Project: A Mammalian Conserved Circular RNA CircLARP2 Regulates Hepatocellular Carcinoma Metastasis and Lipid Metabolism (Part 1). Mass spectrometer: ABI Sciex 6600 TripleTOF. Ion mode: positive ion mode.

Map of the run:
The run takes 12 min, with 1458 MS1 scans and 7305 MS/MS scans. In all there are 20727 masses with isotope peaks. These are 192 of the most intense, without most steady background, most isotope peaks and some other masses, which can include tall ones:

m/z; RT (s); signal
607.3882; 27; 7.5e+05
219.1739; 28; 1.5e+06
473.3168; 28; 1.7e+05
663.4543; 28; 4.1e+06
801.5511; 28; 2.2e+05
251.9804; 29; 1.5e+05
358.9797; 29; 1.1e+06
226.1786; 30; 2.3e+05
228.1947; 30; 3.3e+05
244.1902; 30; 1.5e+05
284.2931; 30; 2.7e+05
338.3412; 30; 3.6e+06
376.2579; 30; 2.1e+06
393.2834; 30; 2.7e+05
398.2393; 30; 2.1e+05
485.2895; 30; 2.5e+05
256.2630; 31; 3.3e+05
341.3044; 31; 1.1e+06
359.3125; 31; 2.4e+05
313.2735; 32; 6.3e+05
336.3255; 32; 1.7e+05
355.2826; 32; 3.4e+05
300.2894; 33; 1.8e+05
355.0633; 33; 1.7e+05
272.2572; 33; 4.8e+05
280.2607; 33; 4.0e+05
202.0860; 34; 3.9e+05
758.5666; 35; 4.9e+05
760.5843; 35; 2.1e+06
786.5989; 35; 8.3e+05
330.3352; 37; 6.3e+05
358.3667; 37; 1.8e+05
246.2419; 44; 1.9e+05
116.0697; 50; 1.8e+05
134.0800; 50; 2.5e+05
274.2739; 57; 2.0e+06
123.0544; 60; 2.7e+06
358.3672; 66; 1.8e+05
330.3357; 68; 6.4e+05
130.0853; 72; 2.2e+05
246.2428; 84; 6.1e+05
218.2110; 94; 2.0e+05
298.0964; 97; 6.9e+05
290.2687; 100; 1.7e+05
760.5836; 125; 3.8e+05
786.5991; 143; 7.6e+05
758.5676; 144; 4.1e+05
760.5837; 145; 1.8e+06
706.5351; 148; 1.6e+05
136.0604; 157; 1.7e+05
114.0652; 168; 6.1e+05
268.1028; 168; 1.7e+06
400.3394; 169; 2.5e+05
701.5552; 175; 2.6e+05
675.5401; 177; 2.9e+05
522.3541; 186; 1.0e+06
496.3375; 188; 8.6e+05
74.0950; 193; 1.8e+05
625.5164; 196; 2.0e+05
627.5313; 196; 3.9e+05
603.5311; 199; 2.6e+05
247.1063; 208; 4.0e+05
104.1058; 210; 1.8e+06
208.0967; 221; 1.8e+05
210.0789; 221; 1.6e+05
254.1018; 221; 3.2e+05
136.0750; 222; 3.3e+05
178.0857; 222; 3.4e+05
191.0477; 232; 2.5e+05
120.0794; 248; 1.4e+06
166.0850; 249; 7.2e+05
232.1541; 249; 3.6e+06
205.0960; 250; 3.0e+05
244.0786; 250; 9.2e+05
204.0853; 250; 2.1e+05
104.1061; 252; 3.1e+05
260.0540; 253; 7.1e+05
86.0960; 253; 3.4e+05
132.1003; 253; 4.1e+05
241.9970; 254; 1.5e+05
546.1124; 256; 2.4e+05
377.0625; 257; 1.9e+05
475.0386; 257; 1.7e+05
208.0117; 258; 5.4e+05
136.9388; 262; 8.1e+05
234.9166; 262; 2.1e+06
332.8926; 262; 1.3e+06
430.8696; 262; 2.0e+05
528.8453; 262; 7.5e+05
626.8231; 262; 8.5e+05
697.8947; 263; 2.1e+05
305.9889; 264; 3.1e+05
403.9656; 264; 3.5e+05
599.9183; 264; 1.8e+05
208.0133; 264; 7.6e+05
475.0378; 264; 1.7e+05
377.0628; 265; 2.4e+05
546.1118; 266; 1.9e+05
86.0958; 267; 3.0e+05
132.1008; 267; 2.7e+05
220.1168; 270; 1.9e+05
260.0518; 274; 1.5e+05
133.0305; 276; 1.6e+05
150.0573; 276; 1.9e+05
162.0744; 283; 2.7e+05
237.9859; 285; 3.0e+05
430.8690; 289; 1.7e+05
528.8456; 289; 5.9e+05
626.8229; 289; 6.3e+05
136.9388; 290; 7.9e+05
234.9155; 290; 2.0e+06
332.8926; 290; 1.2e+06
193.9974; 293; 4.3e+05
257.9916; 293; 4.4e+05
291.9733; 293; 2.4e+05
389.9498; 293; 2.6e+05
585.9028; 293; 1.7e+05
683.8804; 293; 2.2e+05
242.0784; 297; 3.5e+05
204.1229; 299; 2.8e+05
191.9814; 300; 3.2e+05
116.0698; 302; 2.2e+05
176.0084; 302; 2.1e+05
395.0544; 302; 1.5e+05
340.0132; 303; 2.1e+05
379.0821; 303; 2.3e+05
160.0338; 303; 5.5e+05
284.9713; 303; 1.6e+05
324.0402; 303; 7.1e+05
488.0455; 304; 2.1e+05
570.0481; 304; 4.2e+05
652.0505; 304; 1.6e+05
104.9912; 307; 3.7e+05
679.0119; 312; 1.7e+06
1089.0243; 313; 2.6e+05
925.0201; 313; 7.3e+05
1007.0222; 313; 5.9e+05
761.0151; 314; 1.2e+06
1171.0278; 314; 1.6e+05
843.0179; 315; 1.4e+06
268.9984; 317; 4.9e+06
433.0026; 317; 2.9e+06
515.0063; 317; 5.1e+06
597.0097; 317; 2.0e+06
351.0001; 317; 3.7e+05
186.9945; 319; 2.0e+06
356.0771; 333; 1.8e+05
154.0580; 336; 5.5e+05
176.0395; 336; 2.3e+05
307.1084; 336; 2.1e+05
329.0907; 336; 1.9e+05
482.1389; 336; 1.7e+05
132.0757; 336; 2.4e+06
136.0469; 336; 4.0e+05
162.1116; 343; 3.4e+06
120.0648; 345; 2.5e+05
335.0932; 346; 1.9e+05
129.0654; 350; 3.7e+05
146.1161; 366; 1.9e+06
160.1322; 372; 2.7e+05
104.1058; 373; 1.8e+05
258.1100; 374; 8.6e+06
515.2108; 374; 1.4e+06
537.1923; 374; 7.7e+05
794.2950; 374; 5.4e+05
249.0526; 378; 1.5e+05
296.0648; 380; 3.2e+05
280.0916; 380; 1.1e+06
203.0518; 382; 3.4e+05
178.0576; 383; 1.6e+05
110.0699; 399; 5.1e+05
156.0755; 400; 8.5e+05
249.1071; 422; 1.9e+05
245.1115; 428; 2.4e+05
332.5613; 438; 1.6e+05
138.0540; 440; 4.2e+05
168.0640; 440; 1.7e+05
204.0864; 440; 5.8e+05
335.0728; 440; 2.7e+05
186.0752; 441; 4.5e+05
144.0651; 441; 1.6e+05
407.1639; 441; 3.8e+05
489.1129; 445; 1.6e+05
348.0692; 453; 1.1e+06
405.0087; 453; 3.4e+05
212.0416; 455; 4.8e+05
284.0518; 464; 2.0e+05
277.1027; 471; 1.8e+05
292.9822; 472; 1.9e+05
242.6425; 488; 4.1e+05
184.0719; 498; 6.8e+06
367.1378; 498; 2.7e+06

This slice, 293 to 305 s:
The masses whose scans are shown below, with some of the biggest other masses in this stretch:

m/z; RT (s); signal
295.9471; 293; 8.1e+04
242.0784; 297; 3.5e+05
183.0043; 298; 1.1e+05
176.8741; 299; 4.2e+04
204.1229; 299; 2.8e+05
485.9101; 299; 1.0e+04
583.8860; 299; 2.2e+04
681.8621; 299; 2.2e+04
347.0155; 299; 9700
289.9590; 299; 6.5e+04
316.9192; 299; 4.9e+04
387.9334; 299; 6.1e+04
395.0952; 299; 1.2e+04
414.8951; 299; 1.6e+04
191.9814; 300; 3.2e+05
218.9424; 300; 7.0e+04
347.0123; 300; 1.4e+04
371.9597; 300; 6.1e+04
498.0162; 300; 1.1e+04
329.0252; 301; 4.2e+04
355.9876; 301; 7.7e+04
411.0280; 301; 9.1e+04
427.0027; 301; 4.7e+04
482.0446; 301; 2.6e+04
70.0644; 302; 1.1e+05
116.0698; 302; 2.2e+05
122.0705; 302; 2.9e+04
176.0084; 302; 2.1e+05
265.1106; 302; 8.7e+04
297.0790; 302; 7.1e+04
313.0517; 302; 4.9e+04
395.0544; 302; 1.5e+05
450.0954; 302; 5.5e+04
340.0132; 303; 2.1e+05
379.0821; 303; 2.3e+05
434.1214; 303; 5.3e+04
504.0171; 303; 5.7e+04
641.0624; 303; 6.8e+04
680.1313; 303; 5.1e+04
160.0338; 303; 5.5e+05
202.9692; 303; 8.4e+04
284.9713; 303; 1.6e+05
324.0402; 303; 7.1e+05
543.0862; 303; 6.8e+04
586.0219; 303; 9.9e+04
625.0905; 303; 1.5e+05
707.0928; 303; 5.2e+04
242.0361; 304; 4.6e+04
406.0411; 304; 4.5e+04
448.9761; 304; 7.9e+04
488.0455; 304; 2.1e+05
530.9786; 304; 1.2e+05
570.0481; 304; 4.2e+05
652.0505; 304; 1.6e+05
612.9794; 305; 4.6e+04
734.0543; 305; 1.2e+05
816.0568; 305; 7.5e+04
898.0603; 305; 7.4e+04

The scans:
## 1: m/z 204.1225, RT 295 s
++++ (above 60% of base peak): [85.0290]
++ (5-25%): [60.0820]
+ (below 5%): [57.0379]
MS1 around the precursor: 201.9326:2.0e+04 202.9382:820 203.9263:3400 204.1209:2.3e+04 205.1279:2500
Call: The ion is C9H18NO4+. This scan alone may not settle the call.
Peaks: 60.0820 = C3H10N+ | 85.0290 = C4H5O2+

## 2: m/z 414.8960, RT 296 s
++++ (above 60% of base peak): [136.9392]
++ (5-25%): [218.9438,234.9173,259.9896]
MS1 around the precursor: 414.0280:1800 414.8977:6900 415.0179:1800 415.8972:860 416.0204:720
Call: Likely inorganic or metal-containing ion.

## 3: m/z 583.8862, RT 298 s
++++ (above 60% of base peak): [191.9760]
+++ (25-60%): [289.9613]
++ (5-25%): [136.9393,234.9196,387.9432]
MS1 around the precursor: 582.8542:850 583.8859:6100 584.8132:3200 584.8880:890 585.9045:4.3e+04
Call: Likely inorganic or metal-containing ion.

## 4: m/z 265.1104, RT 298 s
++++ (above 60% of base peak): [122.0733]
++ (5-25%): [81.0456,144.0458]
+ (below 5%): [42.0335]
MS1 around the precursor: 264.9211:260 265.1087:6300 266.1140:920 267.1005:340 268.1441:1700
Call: Ion formula probably C12H17N4OS+.
Peaks: 42.0335 = C2H4N+ | 81.0456 = C4H5N2+ | 122.0733 = C3H12N3S+

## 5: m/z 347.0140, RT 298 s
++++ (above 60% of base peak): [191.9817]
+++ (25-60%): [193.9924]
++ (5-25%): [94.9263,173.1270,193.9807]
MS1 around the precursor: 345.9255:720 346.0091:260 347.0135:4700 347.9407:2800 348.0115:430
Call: Likely inorganic or metal-containing ion.

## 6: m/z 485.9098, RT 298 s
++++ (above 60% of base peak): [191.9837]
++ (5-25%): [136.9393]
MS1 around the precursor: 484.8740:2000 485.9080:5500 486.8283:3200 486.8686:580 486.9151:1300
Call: Likely inorganic or metal-containing ion. This scan alone may not settle the call.

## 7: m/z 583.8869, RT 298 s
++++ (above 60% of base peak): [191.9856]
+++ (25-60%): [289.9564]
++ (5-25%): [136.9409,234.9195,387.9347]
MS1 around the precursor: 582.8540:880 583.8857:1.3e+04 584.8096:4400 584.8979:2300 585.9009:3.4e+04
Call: Likely inorganic or metal-containing ion.

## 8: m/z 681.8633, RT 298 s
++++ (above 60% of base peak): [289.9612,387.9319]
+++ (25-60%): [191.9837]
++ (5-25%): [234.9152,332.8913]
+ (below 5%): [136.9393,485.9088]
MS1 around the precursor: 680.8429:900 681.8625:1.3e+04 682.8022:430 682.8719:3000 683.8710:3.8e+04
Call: Likely inorganic or metal-containing ion.

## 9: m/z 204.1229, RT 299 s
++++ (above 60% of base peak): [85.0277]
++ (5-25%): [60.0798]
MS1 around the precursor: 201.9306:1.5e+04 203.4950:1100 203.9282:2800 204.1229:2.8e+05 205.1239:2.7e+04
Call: The ion is C9H18NO4+.
Peaks: 60.0798 = C3H10N+ | 85.0277 = C4H5O2+

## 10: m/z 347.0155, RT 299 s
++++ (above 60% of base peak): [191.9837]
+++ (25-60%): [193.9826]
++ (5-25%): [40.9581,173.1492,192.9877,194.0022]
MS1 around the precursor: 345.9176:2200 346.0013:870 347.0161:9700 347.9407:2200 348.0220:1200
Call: Likely inorganic or metal-containing ion.

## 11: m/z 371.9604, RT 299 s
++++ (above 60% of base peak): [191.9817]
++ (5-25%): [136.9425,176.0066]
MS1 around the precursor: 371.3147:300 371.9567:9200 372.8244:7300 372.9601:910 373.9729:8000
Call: Likely inorganic or metal-containing ion. This scan alone may not settle the call.

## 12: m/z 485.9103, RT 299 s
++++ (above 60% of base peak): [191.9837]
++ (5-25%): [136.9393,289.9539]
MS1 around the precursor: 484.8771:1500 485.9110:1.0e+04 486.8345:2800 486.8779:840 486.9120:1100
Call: Likely inorganic or metal-containing ion.

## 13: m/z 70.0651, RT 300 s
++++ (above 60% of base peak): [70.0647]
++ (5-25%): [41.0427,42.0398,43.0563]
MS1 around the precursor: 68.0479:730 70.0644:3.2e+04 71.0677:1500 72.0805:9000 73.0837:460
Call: The ion is C4H8N+. May be an in-source fragment.

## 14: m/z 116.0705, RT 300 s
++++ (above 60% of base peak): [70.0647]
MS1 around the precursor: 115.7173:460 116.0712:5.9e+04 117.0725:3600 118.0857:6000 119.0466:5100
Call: [M+H]+ of C5H9NO2; a weak lead is Proline, O=C(O)C1CCCN1 or something close to it. Class: Carboxylic acids and derivatives.
Peaks: 70.0647 = C4H8N+
Chance of each structure for C5H9NO2 [M+H]+: Proline, O=C(O)C1CCCN1, p=0.46 | other, p=0.54

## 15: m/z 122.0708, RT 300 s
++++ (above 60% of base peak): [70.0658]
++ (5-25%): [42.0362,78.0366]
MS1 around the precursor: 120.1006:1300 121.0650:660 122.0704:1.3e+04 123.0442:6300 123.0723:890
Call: The ion is C6H8N3+. This scan alone may not settle the call.

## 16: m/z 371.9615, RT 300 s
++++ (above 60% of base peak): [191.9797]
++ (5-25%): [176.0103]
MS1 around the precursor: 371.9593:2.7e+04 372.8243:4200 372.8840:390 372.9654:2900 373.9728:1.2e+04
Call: Likely inorganic or metal-containing ion. This scan alone may not settle the call.

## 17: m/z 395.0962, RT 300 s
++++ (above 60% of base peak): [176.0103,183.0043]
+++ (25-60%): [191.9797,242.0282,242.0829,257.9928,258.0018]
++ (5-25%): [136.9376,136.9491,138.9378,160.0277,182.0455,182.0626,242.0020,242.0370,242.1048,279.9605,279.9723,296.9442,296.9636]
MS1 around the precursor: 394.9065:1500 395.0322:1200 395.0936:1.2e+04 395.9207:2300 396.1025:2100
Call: Candidate ion formulas, none certain: C12H20N4O9P+ 0.08. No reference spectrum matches.

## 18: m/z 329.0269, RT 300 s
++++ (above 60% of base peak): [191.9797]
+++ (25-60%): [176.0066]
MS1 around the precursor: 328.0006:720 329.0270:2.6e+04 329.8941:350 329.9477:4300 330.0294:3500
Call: Likely inorganic or metal-containing ion.

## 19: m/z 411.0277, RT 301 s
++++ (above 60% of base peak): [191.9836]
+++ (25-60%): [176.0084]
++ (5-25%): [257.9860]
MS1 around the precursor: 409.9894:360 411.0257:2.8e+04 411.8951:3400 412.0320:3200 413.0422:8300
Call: Candidate ion formulas, none certain: C11H17N4O7P2S+ 0.16. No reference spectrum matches.

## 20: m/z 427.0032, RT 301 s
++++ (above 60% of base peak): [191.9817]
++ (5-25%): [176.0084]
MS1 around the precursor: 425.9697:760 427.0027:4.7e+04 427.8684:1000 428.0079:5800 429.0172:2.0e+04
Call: Likely inorganic or metal-containing ion.

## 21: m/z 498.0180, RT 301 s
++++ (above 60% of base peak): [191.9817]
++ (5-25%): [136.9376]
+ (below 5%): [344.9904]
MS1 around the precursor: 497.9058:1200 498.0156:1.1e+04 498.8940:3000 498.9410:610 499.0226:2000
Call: Likely inorganic or metal-containing ion.

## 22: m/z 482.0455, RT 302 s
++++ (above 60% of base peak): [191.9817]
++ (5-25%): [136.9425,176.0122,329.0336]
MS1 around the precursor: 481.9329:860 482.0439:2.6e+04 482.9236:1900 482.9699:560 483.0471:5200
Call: No formula scored well. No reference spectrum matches.

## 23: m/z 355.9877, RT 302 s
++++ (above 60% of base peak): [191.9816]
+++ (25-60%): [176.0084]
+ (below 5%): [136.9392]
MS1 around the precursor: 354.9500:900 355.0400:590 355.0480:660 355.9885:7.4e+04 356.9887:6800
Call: Likely inorganic or metal-containing ion.

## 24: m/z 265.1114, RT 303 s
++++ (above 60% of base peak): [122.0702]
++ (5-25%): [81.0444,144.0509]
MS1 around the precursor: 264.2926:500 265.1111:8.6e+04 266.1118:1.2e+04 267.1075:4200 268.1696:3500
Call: The ion is C12H17N4OS+. Class: Diazines.
Peaks: 81.0444 = C4H5N2+ | 122.0702 = C6H8N3+

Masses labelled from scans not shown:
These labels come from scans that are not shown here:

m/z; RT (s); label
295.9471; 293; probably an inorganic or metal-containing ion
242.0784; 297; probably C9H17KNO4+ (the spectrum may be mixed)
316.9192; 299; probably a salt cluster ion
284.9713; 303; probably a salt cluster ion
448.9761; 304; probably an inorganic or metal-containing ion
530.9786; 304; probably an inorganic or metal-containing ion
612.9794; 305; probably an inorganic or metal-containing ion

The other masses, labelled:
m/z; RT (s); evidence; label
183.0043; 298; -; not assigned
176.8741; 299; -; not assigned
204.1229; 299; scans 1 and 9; probably C9H18NO4+
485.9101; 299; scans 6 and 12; probably an inorganic or metal-containing ion
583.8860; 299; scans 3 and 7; probably an inorganic or metal-containing ion
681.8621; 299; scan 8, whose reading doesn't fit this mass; not assigned
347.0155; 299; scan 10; probably an inorganic or metal-containing ion
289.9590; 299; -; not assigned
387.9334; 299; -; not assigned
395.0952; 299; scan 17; not assigned
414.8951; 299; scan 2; probably an inorganic or metal-containing ion
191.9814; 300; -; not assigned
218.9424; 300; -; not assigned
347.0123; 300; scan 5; probably an inorganic or metal-containing ion
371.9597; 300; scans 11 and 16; probably an inorganic or metal-containing ion
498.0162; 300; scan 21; probably an inorganic or metal-containing ion
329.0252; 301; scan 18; probably an inorganic or metal-containing ion
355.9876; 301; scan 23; probably an inorganic or metal-containing ion
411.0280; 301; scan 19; not assigned
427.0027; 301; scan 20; probably an inorganic or metal-containing ion
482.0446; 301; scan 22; not assigned
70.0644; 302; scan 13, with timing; C4H8N+, probably an in-source fragment of the molecule that gives 116.0698 (tentatively Proline or an isomer)
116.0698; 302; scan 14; tentatively Proline or an isomer, C5H9NO2 [M+H]+
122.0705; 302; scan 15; probably C6H8N3+
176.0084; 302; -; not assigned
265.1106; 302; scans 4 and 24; tentatively C12H17N4OS+
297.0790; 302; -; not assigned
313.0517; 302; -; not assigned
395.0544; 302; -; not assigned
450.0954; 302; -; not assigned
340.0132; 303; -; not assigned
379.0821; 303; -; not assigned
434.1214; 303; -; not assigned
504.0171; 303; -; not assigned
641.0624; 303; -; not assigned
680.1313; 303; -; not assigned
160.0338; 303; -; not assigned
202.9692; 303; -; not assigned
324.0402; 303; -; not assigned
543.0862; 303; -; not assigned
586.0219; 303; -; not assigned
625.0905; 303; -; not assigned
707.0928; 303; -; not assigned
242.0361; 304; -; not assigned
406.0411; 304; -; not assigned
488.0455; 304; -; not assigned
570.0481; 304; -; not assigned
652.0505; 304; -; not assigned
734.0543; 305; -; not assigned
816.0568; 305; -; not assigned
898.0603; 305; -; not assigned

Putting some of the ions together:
- At 302 s, 2 masses probably come from one molecule, tentatively Proline or an isomer (C5H9NO2): 116.0698 [M+H]+ and 70.0644 fragment.